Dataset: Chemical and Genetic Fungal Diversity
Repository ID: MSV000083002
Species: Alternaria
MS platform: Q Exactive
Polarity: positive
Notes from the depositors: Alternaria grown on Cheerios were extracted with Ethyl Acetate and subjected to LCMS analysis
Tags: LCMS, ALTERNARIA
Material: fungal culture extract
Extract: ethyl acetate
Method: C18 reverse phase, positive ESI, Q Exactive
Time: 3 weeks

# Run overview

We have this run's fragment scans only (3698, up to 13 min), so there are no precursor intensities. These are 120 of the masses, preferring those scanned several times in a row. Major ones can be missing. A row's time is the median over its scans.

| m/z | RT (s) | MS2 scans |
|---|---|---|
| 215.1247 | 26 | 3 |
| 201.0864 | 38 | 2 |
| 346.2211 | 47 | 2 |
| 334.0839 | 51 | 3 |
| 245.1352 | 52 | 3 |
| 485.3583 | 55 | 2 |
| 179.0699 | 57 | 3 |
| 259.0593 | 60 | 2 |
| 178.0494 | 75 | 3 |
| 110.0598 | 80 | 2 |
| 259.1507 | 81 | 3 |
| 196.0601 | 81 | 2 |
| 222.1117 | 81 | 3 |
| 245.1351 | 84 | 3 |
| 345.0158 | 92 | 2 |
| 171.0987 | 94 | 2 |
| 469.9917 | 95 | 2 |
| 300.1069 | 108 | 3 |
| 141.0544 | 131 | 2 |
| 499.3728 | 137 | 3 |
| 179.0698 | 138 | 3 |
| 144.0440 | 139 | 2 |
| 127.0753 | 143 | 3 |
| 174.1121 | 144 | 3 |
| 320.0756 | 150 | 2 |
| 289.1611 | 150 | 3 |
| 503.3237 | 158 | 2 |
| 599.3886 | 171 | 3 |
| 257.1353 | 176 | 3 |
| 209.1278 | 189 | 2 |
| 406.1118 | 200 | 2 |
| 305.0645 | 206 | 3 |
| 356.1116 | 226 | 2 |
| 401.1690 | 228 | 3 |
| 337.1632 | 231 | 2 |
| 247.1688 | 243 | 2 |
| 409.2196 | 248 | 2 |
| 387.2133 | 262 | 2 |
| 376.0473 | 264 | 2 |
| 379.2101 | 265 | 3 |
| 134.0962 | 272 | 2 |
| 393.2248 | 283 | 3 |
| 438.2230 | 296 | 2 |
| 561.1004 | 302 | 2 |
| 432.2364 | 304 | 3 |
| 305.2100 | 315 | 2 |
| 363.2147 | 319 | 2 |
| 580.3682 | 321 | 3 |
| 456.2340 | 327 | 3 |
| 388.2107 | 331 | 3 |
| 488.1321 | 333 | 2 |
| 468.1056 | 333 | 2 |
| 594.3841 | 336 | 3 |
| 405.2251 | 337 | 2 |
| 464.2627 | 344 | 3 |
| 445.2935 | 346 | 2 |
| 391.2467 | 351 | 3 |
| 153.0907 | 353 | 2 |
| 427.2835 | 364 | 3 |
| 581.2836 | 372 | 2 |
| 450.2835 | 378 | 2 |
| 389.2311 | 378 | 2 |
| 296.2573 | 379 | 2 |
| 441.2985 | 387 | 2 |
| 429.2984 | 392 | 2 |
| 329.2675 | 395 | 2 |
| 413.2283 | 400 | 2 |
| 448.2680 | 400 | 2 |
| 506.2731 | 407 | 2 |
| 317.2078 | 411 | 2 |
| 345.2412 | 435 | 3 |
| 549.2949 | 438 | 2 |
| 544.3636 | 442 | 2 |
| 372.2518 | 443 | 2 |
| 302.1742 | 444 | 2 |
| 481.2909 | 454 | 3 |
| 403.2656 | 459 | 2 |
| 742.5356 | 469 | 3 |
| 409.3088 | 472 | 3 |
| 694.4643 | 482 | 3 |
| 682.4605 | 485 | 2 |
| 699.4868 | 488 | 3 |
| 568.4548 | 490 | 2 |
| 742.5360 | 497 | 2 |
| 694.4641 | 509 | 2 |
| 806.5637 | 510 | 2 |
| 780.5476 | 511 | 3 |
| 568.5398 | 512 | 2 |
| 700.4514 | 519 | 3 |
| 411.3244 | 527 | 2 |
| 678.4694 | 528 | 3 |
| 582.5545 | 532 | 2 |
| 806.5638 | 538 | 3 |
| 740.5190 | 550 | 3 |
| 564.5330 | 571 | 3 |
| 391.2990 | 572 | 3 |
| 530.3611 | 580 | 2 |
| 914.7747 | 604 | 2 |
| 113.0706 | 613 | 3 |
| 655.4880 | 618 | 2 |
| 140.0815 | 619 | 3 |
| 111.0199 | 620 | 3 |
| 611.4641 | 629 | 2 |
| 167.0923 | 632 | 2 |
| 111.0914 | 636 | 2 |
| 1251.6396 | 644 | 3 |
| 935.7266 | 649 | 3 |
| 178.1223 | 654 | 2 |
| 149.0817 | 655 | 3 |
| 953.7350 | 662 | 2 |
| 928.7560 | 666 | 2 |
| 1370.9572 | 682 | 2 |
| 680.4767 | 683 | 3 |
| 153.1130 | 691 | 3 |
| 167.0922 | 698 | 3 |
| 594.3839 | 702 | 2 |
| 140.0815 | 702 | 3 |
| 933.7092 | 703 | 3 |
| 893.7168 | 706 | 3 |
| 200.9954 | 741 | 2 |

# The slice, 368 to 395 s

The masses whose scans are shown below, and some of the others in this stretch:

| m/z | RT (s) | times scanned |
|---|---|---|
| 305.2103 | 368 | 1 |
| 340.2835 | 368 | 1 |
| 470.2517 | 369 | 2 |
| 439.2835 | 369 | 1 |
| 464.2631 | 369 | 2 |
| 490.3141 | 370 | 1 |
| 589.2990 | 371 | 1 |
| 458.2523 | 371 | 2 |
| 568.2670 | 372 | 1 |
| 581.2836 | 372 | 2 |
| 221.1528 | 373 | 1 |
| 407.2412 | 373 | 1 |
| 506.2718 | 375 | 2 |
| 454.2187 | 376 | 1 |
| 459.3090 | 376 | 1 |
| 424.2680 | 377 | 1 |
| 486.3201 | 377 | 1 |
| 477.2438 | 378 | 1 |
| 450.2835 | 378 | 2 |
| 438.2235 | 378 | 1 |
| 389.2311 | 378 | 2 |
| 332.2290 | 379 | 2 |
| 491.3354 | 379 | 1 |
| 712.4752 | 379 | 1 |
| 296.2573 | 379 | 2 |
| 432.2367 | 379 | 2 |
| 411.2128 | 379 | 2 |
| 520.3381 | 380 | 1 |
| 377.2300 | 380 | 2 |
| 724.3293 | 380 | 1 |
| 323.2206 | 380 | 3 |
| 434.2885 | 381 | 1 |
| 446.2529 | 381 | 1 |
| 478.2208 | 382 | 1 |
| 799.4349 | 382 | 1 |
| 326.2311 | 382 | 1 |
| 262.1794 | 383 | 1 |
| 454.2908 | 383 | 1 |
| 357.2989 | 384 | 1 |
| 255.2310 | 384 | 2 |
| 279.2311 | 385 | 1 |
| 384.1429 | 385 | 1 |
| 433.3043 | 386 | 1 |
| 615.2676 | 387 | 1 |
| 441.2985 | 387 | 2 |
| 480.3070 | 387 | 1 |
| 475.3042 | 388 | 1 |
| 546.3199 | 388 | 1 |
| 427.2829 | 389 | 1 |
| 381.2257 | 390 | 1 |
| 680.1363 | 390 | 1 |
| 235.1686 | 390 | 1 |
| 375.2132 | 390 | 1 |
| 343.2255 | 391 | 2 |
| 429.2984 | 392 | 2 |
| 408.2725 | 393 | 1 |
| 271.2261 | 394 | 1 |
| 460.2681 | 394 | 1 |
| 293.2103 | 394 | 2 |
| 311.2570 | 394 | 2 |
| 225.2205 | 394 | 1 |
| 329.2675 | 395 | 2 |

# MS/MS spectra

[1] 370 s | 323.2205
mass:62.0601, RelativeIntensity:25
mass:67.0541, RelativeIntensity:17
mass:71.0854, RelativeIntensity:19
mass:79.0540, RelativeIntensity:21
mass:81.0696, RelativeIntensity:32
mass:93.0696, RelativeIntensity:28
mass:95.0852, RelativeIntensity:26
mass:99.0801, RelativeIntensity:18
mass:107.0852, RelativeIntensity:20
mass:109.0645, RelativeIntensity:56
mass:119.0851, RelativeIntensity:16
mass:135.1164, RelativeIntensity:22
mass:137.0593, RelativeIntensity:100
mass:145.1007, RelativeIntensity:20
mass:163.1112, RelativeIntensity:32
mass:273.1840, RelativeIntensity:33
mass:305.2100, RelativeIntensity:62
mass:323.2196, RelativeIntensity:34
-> The ion is C19H31O4+.
Peak formulas, by exact mass: 323.2196 precursor | 305.2100 C19H29O3+ (loss of H2O) | 273.1840 C18H25O2+ | 163.1112 C11H15O+ (loss of C8H16O3) | 145.1007 C11H13+ (loss of C8H18O4) | 137.0593 C8H9O2+ (loss of C11H22O2) | 135.1164 C10H15+ (loss of C9H16O4) | 119.0851 C9H11+ | 109.0645 C7H9O+ | 107.0852 C8H11+ | 99.0801 C6H11O+ | 95.0852 C7H11+ | 93.0696 C7H9+ | 81.0696 C6H9+ | 79.0540 C6H7+ | 71.0854 C5H11+ | 67.0541 C5H7+

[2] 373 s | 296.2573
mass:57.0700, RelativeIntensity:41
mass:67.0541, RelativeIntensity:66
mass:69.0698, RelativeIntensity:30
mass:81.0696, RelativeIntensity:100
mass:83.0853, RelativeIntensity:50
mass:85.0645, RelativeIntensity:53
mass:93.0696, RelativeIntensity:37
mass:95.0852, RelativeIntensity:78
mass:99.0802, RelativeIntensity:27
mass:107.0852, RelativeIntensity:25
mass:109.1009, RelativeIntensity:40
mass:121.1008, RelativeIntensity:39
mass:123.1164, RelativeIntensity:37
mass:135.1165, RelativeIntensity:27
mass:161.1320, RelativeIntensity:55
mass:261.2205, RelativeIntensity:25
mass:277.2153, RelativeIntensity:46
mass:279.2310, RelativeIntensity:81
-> The ion is C18H34NO2+.
Peak formulas, by exact mass: 279.2310 C18H31O2+ (loss of NH3) | 261.2205 C18H29O+ (loss of H2O + NH3) | 161.1320 C12H17+ | 135.1165 C10H15+ (loss of C8H19NO2) | 123.1164 C9H15+ (loss of C9H19NO2) | 109.1009 C8H13+ (loss of C10H21NO2) | 107.0852 C8H11+ (loss of C10H23NO2) | 99.0802 C6H11O+ (loss of C12H23NO) | 95.0852 C7H11+ | 93.0696 C7H9+ | 85.0645 C5H9O+ | 83.0853 C6H11+ | 81.0696 C6H9+ | 69.0698 C5H9+ | 67.0541 C5H7+ | 57.0700 C4H9+

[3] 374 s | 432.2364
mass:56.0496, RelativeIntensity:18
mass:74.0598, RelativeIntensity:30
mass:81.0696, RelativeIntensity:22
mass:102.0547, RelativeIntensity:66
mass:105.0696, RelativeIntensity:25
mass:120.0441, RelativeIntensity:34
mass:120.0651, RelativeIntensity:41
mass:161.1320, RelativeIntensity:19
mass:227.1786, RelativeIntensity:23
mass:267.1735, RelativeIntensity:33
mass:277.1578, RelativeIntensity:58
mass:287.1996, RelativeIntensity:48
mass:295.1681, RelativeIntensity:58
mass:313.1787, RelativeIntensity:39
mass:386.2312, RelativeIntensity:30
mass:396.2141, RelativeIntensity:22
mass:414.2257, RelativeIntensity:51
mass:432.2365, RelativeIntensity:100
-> The ion is C24H34NO6+.
Peak formulas, by exact mass: 432.2365 precursor | 414.2257 C24H32NO5+ (loss of H2O) | 386.2312 C23H32NO4+ (loss of CH2O2) | 313.1787 C20H25O3+ (loss of C4H9NO3) | 295.1681 C20H23O2+ (loss of C4H11NO4) | 287.1996 C19H27O2+ (loss of C5H7NO4) | 267.1735 C19H23O+ (loss of C5H11NO5) | 227.1786 C17H23+ | 161.1320 C12H17+ | 120.0651 C4H10NO3+ | 120.0441 C7H6NO+ | 105.0696 C8H9+ | 102.0547 C4H8NO2+ | 81.0696 C6H9+ | 74.0598 C3H8NO+ | 56.0496 C3H6N+

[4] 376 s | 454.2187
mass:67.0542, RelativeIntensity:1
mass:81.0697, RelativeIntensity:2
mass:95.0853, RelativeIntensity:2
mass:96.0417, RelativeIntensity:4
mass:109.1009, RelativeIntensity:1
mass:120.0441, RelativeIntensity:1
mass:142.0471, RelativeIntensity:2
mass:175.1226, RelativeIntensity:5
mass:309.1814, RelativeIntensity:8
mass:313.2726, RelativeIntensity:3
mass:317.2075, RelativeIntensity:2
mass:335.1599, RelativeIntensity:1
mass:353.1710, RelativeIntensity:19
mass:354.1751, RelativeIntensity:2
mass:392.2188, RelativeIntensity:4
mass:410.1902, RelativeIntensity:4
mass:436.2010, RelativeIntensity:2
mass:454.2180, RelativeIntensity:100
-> C24H33NNaO6+; most likely C24H33NO6 as [M+Na]+. No structure assigned.
Peak formulas, by exact mass: 454.2180 precursor | 392.2188 C23H31NNaO3+ (loss of CH2O3) | 353.1710 C20H26NaO4+ (loss of C4H7NO2) | 335.1599 C20H24NaO3+ (loss of C4H9NO3) | 317.2075 C18H30NaO3+ (loss of C6H3NO3) | 309.1814 C19H26NaO2+ (loss of C5H7NO4) | 142.0471 C4H9NNaO3+ | 120.0441 C7H6NO+ | 109.1009 C8H13+ | 96.0417 C3H7NNaO+ | 95.0853 C7H11+ | 81.0697 C6H9+ | 67.0542 C5H7+

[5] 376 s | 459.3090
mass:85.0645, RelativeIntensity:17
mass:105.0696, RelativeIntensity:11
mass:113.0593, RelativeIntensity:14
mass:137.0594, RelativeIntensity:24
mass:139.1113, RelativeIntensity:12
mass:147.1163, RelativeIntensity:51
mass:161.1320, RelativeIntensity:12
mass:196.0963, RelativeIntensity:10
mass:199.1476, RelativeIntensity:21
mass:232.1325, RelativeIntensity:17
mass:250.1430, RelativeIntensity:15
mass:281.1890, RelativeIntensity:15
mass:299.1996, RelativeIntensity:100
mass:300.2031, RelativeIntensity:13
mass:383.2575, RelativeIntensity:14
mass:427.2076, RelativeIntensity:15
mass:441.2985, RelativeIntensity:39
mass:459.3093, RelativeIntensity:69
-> The ion is C28H43O5+.
Peak formulas, by exact mass: 459.3093 precursor | 441.2985 C28H41O4+ (loss of H2O) | 383.2575 C25H35O3+ (loss of C3H8O2) | 299.1996 C20H27O2+ (loss of C8H16O3) | 281.1890 C20H25O+ (loss of C8H18O4) | 199.1476 C15H19+ | 161.1320 C12H17+ | 147.1163 C11H15+ | 139.1113 C9H15O+ | 137.0594 C8H9O2+ | 113.0593 C6H9O2+ | 105.0696 C8H9+ | 85.0645 C5H9O+

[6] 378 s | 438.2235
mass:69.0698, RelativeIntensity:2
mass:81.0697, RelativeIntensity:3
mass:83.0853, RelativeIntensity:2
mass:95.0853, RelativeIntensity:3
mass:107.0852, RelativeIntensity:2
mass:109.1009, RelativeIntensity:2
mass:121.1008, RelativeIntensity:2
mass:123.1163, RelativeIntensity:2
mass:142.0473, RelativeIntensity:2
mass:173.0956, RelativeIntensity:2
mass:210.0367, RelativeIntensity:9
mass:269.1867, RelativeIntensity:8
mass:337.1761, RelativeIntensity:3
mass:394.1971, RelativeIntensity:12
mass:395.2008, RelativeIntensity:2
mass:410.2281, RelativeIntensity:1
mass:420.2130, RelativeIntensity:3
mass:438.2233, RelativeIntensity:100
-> C24H33NNaO5+; most likely C24H33NO5 as [M+Na]+. No structure assigned.
Peak formulas, by exact mass: 438.2233 precursor | 420.2130 C24H31NNaO4+ (loss of H2O) | 410.2281 C23H33NNaO4+ (loss of CO) | 394.1971 C22H29NNaO4+ (loss of C2H4O) | 337.1761 C20H26NaO3+ (loss of C4H7NO2) | 269.1867 C17H26NaO+ (loss of C7H7NO4) | 210.0367 C7H9NNaO5+ | 173.0956 C12H13O+ | 142.0473 C4H9NNaO3+ | 123.1163 C9H15+ | 109.1009 C8H13+ | 107.0852 C8H11+ | 95.0853 C7H11+ | 83.0853 C6H11+ | 81.0697 C6H9+ | 69.0698 C5H9+

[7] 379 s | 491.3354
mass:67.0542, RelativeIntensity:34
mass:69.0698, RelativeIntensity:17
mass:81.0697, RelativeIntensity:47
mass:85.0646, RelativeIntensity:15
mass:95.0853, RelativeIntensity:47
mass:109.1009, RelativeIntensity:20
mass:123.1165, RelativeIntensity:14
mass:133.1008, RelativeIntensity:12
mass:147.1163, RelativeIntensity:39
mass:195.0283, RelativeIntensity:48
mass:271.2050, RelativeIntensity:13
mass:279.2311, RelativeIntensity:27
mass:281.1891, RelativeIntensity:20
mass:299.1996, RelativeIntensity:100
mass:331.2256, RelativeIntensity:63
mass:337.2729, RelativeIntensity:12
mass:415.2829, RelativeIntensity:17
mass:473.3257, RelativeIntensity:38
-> The ion is C29H47O6+.
Peak formulas, by exact mass: 473.3257 C29H45O5+ (loss of H2O) | 415.2829 C26H39O4+ (loss of C3H8O2) | 337.2729 C21H37O3+ (loss of C8H10O3) | 331.2256 C21H31O3+ (loss of C8H16O3) | 299.1996 C20H27O2+ (loss of C9H20O4) | 279.2311 C18H31O2+ | 271.2050 C19H27O+ | 195.0283 C9H7O5+ | 147.1163 C11H15+ | 133.1008 C10H13+ | 123.1165 C9H15+ | 109.1009 C8H13+ | 95.0853 C7H11+ | 85.0646 C5H9O+ | 81.0697 C6H9+ | 69.0698 C5H9+ | 67.0542 C5H7+

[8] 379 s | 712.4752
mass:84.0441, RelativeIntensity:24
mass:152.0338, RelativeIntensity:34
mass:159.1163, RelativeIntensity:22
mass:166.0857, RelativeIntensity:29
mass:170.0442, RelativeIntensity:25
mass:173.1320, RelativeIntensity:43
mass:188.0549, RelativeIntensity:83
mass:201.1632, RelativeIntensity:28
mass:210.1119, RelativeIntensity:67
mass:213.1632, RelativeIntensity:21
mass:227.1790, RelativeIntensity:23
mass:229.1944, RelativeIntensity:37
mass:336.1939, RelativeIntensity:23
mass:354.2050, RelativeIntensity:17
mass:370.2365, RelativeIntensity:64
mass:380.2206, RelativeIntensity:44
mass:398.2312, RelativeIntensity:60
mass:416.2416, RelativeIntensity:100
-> Small ions: 173.1320 C13H17+, 170.0442 C7H8NO4+, 159.1163 C12H15+, 84.0441 C4H6NO+. Possible markers: 84.0441 (glutamate or glutamine fragment). Candidate ion formulas, none certain: C42H66NO8+, score 0.48.

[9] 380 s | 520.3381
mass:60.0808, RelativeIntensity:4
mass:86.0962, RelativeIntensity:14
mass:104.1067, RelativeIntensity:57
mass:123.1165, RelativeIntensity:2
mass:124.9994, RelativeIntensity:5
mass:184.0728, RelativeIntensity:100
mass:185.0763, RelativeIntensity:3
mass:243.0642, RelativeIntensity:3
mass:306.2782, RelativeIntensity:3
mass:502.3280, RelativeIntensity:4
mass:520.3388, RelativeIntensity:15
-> Lipid: LPC 18:2 (C26H50NO7P, [M+H]+).
Peak formulas, by exact mass: 520.3388 precursor | 502.3280 C26H49NO6P+ (loss of H2O) | 184.0728 C5H15NO4P+ | 124.9994 C2H6O4P+ | 104.1067 C5H14NO+ | 86.0962 C5H12N+ | 60.0808 C3H10N+

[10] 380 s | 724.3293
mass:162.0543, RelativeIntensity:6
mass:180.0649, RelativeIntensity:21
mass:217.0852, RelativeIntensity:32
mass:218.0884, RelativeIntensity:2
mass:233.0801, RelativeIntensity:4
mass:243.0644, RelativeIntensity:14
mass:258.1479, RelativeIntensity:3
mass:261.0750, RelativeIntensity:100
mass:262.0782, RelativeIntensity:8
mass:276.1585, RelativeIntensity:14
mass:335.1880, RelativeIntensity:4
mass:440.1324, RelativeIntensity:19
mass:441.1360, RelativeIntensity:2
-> C39H50NO12+; most likely C39H49NO12 as [M+H]+. No structure assigned.
Peak formulas, by exact mass: 440.1324 C23H22NO8+ | 276.1585 C16H22NO3+ | 261.0750 C14H13O5+ | 243.0644 C14H11O4+ | 217.0852 C13H13O3+ | 180.0649 C9H10NO3+ | 162.0543 C9H8NO2+

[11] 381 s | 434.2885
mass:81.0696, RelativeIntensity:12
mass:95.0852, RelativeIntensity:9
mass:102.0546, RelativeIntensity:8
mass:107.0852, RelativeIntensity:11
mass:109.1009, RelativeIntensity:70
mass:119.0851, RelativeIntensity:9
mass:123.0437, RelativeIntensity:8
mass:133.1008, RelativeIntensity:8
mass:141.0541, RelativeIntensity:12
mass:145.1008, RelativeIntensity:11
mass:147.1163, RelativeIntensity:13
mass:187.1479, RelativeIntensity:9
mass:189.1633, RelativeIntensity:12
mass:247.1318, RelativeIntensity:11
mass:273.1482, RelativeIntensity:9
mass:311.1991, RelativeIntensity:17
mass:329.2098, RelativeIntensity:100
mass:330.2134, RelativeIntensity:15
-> C25H40NO5+; most likely C25H36O5 as [M+NH4]+. No structure assigned. Class: Prenol lipids.
Peak formulas, by exact mass: 329.2098 C21H29O3+ (loss of C4H11NO2) | 273.1482 C17H21O3+ (loss of C8H19NO2) | 247.1318 C15H19O3+ (loss of C10H21NO2) | 189.1633 C14H21+ | 187.1479 C14H19+ | 147.1163 C11H15+ | 145.1008 C11H13+ | 141.0541 C7H9O3+ | 133.1008 C10H13+ | 123.0437 C7H7O2+ | 119.0851 C9H11+ | 109.1009 C8H13+ | 107.0852 C8H11+ | 95.0852 C7H11+ | 81.0696 C6H9+

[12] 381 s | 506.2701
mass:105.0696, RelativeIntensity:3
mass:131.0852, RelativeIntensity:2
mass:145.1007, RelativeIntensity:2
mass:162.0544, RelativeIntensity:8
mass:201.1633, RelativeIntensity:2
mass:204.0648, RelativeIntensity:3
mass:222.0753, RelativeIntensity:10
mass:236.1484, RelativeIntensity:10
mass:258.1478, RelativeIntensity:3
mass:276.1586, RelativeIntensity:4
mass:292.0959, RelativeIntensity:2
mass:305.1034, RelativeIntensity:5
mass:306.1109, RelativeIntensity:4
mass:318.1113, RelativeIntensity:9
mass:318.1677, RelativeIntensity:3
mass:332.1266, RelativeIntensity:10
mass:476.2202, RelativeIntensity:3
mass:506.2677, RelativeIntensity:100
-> Small ions: 145.1007 C11H13+, 131.0852 C10H11+, 105.0696 C8H9+.

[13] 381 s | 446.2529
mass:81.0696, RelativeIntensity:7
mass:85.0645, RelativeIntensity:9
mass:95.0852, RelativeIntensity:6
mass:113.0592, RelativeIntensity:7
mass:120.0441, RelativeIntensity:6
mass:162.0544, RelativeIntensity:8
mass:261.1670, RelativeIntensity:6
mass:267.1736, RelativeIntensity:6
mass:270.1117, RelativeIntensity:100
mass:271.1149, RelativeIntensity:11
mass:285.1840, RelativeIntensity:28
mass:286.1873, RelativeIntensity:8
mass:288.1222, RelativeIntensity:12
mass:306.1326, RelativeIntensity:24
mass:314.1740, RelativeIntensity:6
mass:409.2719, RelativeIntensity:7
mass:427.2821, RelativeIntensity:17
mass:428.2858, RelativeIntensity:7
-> The ion is C25H36NO6+.
Peak formulas, by exact mass: 314.1740 C19H24NO3+ (loss of C6H12O3) | 306.1326 C16H20NO5+ (loss of C9H16O) | 288.1222 C16H18NO4+ (loss of C9H18O2) | 285.1840 C19H25O2+ (loss of C6H11NO4) | 270.1117 C16H16NO3+ (loss of C9H20O3) | 267.1736 C19H23O+ (loss of C6H13NO5) | 162.0544 C9H8NO2+ | 120.0441 C7H6NO+ | 113.0592 C6H9O2+ | 95.0852 C7H11+ | 85.0645 C5H9O+ | 81.0696 C6H9+

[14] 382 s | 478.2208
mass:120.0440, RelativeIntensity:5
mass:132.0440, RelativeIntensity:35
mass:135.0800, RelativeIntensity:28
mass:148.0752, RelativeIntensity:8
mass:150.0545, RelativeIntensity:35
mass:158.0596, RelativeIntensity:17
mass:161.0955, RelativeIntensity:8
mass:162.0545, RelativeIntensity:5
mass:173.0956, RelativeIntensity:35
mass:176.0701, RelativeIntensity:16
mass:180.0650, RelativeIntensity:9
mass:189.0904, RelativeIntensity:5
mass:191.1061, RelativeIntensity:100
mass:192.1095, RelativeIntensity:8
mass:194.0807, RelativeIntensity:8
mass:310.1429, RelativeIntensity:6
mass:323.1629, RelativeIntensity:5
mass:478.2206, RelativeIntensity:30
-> C28H32NO6+; most likely C28H31NO6 as [M+H]+. No structure assigned.
Ranked candidates for C28H31NO6 [M+H]+: CC(C)(c1ccc(OCC(O)CNc2ccccc2C(=O)O)cc1)c1ccc(OCC2CO2)cc1 (in silico) 22% | something else 78%
Peak formulas, by exact mass: 478.2206 precursor | 323.1629 C21H23O3+ (loss of C7H9NO3) | 310.1429 C19H20NO3+ (loss of C9H12O3) | 194.0807 C10H12NO3+ | 191.1061 C12H15O2+ | 189.0904 C12H13O2+ | 180.0650 C9H10NO3+ | 176.0701 C10H10NO2+ | 173.0956 C12H13O+ | 162.0545 C9H8NO2+ | 161.0955 C11H13O+ | 158.0596 C10H8NO+ | 150.0545 C8H8NO2+ | 148.0752 C9H10NO+ | 135.0800 C9H11O+ | 132.0440 C8H6NO+ | 120.0440 C7H6NO+

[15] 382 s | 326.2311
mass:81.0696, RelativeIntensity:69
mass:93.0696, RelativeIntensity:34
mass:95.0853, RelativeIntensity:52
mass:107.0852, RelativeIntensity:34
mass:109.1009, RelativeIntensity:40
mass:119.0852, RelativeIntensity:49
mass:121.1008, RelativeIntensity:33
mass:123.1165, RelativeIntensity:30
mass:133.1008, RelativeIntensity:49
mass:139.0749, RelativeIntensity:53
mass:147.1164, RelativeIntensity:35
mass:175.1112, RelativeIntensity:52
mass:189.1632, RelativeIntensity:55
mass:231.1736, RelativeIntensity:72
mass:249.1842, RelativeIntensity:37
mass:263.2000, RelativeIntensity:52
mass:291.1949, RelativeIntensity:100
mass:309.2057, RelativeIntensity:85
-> The ion is C18H32NO4+.
Peak formulas, by exact mass: 309.2057 C18H29O4+ (loss of NH3) | 291.1949 C18H27O3+ (loss of H2O + NH3) | 263.2000 C17H27O2+ (loss of CH5NO2) | 249.1842 C16H25O2+ (loss of C2H7NO2) | 231.1736 C16H23O+ | 189.1632 C14H21+ (loss of C4H11NO4) | 175.1112 C12H15O+ | 147.1164 C11H15+ (loss of C7H17NO4) | 139.0749 C8H11O2+ (loss of C10H21NO2) | 133.1008 C10H13+ (loss of C8H19NO4) | 123.1165 C9H15+ | 119.0852 C9H11+ | 109.1009 C8H13+ | 107.0852 C8H11+ | 95.0853 C7H11+ | 93.0696 C7H9+ | 81.0696 C6H9+

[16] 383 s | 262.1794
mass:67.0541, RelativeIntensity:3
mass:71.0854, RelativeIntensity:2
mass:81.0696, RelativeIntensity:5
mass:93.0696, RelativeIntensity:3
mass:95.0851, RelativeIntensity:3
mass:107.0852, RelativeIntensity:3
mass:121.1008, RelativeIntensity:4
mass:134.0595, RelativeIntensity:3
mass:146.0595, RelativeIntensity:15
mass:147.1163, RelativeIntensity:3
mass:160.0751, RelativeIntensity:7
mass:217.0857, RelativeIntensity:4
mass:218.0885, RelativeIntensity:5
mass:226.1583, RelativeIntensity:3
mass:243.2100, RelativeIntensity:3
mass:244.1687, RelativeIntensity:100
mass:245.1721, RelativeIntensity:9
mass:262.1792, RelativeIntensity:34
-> The ion is C16H24NO2+.
Peak formulas, by exact mass: 262.1792 precursor | 244.1687 C16H22NO+ (loss of H2O) | 160.0751 C10H10NO+ (loss of C6H14O) | 146.0595 C9H8NO+ (loss of C7H16O) | 81.0696 C6H9+ (loss of C10H15NO2)

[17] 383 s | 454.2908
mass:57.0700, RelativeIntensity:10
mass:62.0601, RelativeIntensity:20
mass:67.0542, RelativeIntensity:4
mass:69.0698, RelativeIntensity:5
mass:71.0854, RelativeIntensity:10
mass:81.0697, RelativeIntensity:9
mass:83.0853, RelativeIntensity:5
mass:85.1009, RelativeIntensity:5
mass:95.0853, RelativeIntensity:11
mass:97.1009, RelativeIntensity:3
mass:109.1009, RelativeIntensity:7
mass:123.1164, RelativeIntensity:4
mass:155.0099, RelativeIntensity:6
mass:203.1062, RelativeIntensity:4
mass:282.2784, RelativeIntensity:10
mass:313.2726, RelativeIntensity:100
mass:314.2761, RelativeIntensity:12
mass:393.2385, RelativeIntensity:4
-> lysophosphatidylethanolamine; LPE 16:0; C21H44NO7P; [M+H]+.
Peak formulas, by exact mass: 393.2385 C19H38O6P+ (loss of C2H7NO) | 313.2726 C19H37O3+ (loss of C2H8NO4P) | 282.2784 C18H36NO+ (loss of C3H9O6P) | 203.1062 C13H15O2+ | 155.0099 C3H8O5P+ | 109.1009 C8H13+ | 95.0853 C7H11+ | 85.1009 C6H13+ | 83.0853 C6H11+ | 81.0697 C6H9+ | 71.0854 C5H11+ | 69.0698 C5H9+ | 67.0542 C5H7+ | 62.0601 C2H8NO+ | 57.0700 C4H9+

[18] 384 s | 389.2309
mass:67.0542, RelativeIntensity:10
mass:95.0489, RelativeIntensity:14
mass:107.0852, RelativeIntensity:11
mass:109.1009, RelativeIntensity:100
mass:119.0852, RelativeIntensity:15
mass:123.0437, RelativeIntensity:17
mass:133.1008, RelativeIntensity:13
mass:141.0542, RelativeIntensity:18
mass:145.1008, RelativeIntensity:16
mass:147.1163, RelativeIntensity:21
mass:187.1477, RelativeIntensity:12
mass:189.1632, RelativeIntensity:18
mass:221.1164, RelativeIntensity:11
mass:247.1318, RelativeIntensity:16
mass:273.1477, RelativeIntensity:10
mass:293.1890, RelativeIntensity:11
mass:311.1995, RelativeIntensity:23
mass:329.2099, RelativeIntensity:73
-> The ion is C23H33O5+. Class: Prenol lipids.
Peak formulas, by exact mass: 329.2099 C21H29O3+ (loss of C2H4O2) | 311.1995 C21H27O2+ (loss of C2H6O3) | 293.1890 C21H25O+ | 273.1477 C17H21O3+ (loss of C6H12O2) | 247.1318 C15H19O3+ (loss of C8H14O2) | 221.1164 C13H17O3+ (loss of C10H16O2) | 189.1632 C14H21+ | 187.1477 C14H19+ | 147.1163 C11H15+ | 145.1008 C11H13+ | 141.0542 C7H9O3+ | 133.1008 C10H13+ | 123.0437 C7H7O2+ | 119.0852 C9H11+ | 109.1009 C8H13+ | 107.0852 C8H11+ | 95.0489 C6H7O+ | 67.0542 C5H7+

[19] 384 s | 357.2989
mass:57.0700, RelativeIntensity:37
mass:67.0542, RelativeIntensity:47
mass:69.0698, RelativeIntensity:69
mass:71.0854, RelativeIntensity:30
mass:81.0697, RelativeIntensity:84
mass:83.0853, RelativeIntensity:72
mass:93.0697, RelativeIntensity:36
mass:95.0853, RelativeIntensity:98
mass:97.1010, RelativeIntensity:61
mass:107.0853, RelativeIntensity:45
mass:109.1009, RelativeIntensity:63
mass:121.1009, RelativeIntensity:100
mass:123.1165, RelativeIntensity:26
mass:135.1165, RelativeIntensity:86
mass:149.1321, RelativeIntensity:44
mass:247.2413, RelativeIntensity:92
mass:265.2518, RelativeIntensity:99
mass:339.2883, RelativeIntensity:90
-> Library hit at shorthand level: MG 18:1 | C21H40O4 | [M+H]+.
Peak formulas, by exact mass: 339.2883 C21H39O3+ (loss of H2O) | 265.2518 C18H33O+ (loss of C3H8O3) | 247.2413 C18H31+ | 149.1321 C11H17+ | 135.1165 C10H15+ | 123.1165 C9H15+ | 109.1009 C8H13+ | 107.0853 C8H11+ | 97.1010 C7H13+ | 95.0853 C7H11+ | 93.0697 C7H9+ | 83.0853 C6H11+ | 81.0697 C6H9+ | 71.0854 C5H11+ | 69.0698 C5H9+ | 67.0542 C5H7+ | 57.0700 C4H9+

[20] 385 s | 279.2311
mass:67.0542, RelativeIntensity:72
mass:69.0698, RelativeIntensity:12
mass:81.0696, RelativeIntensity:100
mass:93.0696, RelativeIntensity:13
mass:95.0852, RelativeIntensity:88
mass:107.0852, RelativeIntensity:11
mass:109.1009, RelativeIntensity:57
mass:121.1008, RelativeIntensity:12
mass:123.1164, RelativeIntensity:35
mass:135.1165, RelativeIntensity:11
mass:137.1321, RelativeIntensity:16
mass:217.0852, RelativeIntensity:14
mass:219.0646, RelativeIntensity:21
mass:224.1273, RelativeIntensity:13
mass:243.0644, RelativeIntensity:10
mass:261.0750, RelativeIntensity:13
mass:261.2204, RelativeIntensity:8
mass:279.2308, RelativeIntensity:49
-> The ion is C18H31O2+.
Peak formulas, by exact mass: 279.2308 precursor | 261.2204 C18H29O+ (loss of H2O) | 137.1321 C10H17+ (loss of C8H14O2) | 135.1165 C10H15+ (loss of C8H16O2) | 123.1164 C9H15+ (loss of C9H16O2) | 109.1009 C8H13+ (loss of C10H18O2) | 107.0852 C8H11+ (loss of C10H20O2) | 95.0852 C7H11+ (loss of C11H20O2) | 93.0696 C7H9+ (loss of C11H22O2) | 81.0696 C6H9+ (loss of C12H22O2) | 69.0698 C5H9+ | 67.0542 C5H7+

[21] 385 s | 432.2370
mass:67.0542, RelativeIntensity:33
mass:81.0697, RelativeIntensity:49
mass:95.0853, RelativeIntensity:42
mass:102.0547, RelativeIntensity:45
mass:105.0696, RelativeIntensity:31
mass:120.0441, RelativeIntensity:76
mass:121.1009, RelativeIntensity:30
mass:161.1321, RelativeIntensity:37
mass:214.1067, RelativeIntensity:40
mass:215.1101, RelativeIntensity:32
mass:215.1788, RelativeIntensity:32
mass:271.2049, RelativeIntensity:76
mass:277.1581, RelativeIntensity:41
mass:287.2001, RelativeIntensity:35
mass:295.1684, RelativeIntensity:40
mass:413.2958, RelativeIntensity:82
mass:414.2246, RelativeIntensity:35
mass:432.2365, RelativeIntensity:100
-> Comes out with scan 4, and the two masses fit one molecule, C24H33NO6, as [M+Na]+ there and [M+H]+ here. So this ion is probably C24H34NO6+.
Peak formulas, by exact mass: 432.2365 precursor | 295.1684 C20H23O2+ (loss of C4H11NO4) | 287.2001 C19H27O2+ (loss of C5H7NO4) | 271.2049 C19H27O+ (loss of C5H7NO5) | 215.1788 C16H23+ | 214.1067 C10H16NO4+ | 161.1321 C12H17+ | 120.0441 C7H6NO+ | 105.0696 C8H9+ | 102.0547 C4H8NO2+ | 95.0853 C7H11+ | 81.0697 C6H9+ | 67.0542 C5H7+

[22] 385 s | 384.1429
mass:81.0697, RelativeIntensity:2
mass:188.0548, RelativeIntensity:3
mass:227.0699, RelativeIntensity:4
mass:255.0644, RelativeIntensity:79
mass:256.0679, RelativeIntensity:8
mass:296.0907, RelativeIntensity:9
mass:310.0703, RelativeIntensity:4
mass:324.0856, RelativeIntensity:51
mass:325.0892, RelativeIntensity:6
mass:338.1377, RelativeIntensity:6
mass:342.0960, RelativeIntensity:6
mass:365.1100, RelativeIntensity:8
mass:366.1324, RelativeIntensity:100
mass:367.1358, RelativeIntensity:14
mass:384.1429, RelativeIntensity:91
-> C21H22NO6+; most likely C21H21NO6 as [M+H]+. No structure assigned.
Ranked candidates for C21H21NO6 [M+H]+: COC1=C2N3CCCC3OC2(C)C2=C(CC(=O)c3c(O)cc(OC)cc32)C1=O 12% | something else 88%
Peak formulas, by exact mass: 384.1429 precursor | 366.1324 C21H20NO5+ (loss of H2O) | 342.0960 C18H16NO6+ (loss of C3H6) | 338.1377 C20H20NO4+ (loss of CH2O2) | 324.0856 C18H14NO5+ (loss of C3H8O) | 296.0907 C17H14NO4+ (loss of C4H8O2) | 255.0644 C15H11O4+ (loss of C6H11NO2)

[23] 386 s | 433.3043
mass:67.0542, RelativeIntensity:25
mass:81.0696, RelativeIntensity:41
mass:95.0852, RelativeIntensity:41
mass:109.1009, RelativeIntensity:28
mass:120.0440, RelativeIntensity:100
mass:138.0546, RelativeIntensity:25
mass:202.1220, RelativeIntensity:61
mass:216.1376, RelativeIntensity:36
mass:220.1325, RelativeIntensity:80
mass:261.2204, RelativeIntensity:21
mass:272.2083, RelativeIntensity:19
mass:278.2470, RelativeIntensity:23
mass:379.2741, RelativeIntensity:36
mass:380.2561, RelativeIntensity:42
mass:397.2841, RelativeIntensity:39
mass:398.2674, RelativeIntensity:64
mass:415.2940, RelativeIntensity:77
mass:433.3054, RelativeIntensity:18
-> The ion is C25H41N2O4+.
Peak formulas, by exact mass: 433.3054 precursor | 415.2940 C25H39N2O3+ (loss of H2O) | 398.2674 C25H36NO3+ (loss of H2O + NH3) | 397.2841 C25H37N2O2+ (loss of 2 H2O) | 380.2561 C25H34NO2+ (loss of 2 H2O + NH3) | 379.2741 C25H35N2O+ (loss of 3 H2O) | 278.2470 C18H32NO+ (loss of C7H9NO3) | 261.2204 C18H29O+ (loss of C7H12N2O3) | 220.1325 C13H18NO2+ | 216.1376 C14H18NO+ | 202.1220 C13H16NO+ | 138.0546 C7H8NO2+ | 120.0440 C7H6NO+ | 109.1009 C8H13+ | 95.0852 C7H11+ | 81.0696 C6H9+ | 67.0542 C5H7+

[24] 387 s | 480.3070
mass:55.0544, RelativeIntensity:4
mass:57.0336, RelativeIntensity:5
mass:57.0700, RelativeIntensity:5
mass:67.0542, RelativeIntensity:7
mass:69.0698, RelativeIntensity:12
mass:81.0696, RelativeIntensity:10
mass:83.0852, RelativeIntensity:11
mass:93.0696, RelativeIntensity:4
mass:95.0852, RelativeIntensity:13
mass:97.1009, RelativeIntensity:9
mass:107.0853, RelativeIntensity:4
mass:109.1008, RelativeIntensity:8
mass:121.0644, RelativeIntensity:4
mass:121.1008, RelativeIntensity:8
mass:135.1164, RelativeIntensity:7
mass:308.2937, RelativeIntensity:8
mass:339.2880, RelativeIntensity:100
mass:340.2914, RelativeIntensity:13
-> lysophosphatidylethanolamine; LPE 18:1; C23H46NO7P; [M+H]+.
Peak formulas, by exact mass: 339.2880 C21H39O3+ (loss of C2H8NO4P) | 308.2937 C20H38NO+ (loss of C3H9O6P) | 135.1164 C10H15+ | 109.1008 C8H13+ | 97.1009 C7H13+ | 95.0852 C7H11+ | 83.0852 C6H11+ | 81.0696 C6H9+ | 69.0698 C5H9+ | 67.0542 C5H7+ | 57.0700 C4H9+ | 57.0336 C3H5O+

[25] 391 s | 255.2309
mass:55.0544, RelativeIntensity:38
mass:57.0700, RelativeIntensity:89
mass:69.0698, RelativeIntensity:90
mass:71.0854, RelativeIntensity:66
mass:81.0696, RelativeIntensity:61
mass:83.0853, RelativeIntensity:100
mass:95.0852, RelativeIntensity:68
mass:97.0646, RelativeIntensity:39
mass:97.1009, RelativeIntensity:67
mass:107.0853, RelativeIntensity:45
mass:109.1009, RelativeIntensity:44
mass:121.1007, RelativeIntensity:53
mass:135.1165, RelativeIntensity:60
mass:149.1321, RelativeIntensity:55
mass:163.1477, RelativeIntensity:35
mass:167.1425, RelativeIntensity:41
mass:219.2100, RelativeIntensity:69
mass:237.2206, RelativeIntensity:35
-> The ion is C16H31O2+.
Peak formulas, by exact mass: 237.2206 C16H29O+ (loss of H2O) | 219.2100 C16H27+ (loss of 2 H2O) | 167.1425 C11H19O+ (loss of C5H12O) | 135.1165 C10H15+ | 109.1009 C8H13+ (loss of C8H18O2) | 107.0853 C8H11+ | 97.1009 C7H13+ (loss of C9H18O2) | 97.0646 C6H9O+ (loss of C10H22O) | 95.0852 C7H11+ (loss of C9H20O2) | 83.0853 C6H11+ (loss of C10H20O2) | 81.0696 C6H9+ (loss of C10H22O2) | 71.0854 C5H11+ (loss of C11H20O2) | 69.0698 C5H9+ (loss of C11H22O2) | 57.0700 C4H9+ (loss of C12H22O2) | 55.0544 C4H7+

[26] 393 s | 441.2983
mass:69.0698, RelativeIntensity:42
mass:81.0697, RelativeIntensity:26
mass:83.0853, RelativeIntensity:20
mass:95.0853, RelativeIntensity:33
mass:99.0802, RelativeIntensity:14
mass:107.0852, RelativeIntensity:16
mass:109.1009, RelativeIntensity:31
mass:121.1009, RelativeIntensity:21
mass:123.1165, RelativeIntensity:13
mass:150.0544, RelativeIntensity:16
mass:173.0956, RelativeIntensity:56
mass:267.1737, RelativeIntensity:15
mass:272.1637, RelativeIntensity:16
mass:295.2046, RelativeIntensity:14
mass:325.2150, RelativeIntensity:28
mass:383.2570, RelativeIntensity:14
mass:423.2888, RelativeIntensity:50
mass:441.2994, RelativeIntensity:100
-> The ion is C28H41O4+. Class: Steroids and steroid derivatives.
Peak formulas, by exact mass: 441.2994 precursor | 423.2888 C28H39O3+ (loss of H2O) | 383.2570 C25H35O3+ (loss of C3H6O) | 325.2150 C22H29O2+ (loss of C6H12O2) | 295.2046 C21H27O+ (loss of C7H14O3) | 267.1737 C19H23O+ (loss of C9H18O3) | 173.0956 C12H13O+ | 123.1165 C9H15+ | 109.1009 C8H13+ | 107.0852 C8H11+ | 99.0802 C6H11O+ | 95.0853 C7H11+ | 83.0853 C6H11+ | 81.0697 C6H9+ | 69.0698 C5H9+

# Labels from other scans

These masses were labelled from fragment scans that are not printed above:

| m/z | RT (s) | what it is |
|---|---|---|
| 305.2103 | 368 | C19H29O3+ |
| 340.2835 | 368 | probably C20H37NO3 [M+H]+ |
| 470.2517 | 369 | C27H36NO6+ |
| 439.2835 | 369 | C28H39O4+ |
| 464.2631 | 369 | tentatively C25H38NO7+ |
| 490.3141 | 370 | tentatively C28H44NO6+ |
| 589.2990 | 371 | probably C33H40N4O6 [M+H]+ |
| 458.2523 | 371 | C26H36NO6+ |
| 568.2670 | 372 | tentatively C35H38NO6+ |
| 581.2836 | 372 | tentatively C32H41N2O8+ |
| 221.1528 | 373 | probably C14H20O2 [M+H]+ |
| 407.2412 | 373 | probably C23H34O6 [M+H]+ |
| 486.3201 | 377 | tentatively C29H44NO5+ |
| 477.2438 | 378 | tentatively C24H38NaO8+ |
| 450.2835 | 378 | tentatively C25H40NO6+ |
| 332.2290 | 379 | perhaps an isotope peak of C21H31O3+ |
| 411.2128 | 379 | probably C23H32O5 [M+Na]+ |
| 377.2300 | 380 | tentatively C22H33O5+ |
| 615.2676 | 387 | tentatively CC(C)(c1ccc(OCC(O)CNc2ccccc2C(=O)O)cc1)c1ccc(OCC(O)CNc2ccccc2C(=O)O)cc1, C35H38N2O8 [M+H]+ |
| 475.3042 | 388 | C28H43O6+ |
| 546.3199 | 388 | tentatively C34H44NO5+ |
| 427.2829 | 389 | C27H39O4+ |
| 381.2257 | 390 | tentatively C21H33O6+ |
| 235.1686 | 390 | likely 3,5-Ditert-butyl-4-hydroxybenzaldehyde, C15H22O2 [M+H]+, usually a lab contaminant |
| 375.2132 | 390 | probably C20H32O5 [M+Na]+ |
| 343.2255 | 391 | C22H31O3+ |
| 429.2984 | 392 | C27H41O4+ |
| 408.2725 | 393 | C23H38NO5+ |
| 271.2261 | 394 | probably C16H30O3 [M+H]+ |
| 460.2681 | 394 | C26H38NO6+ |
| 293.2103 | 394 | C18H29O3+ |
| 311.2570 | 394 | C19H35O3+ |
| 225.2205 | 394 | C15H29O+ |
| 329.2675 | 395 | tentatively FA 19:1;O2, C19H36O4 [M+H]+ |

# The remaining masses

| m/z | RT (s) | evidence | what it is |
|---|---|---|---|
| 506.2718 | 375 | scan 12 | unknown |
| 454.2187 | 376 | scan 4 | probably C24H33NO6 [M+Na]+ |
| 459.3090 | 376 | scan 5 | C28H43O5+ |
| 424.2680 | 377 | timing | probably [M+NH4]+ of the molecule that gives 407.2412 (C23H34O6) |
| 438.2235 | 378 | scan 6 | probably C24H33NO5 [M+Na]+ |
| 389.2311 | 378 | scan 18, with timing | probably [M+H]+ of the molecule that gives 411.2128 (C23H32O5) |
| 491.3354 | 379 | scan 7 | C29H47O6+ |
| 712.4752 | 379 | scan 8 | unknown |
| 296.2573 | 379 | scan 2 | C18H34NO2+ |
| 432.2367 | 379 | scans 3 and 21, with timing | probably [M+H]+ of the molecule that gives 454.2187 (C24H33NO6) |
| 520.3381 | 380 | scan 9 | LPC 18:2, C26H50NO7P [M+H]+ |
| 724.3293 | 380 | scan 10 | probably C39H49NO12 [M+H]+ |
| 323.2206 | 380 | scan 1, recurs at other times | C19H31O4+ (perhaps background, or a peak's tail) |
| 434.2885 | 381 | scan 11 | probably C25H36O5 [M+NH4]+ |
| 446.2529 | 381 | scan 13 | C25H36NO6+ |
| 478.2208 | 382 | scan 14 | probably C28H31NO6 [M+H]+ |
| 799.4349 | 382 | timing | probably [2M+Na]+ of the molecule that gives 411.2128 (C23H32O5) |
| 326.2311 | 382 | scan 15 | C18H32NO4+ |
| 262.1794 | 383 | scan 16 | C16H24NO2+ |
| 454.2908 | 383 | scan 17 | LPE 16:0, C21H44NO7P [M+H]+ |
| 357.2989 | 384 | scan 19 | putatively MG 18:1, C21H40O4 [M+H]+ |
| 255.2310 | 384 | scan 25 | C16H31O2+ |
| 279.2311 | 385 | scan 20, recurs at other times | C18H31O2+ (perhaps background, or a peak's tail) |
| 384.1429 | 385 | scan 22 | probably C21H21NO6 [M+H]+ |
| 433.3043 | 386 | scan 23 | C25H41N2O4+ |
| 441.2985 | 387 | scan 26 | C28H41O4+ |
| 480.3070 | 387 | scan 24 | LPE 18:1, C23H46NO7P [M+H]+ |
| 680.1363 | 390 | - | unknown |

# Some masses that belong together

- At 373 s, 2 masses probably come from one molecule, C23H34O6: 407.2412 [M+H]+ and 424.2680 [M+NH4]+.
- At 376 s, 2 masses probably come from one molecule, C24H33NO6: 454.2187 [M+Na]+ and 432.2367 [M+H]+.
- At 379 s, 3 masses probably come from one molecule, C23H32O5: 411.2128 [M+Na]+, 389.2311 [M+H]+ and 799.4349 [2M+Na]+.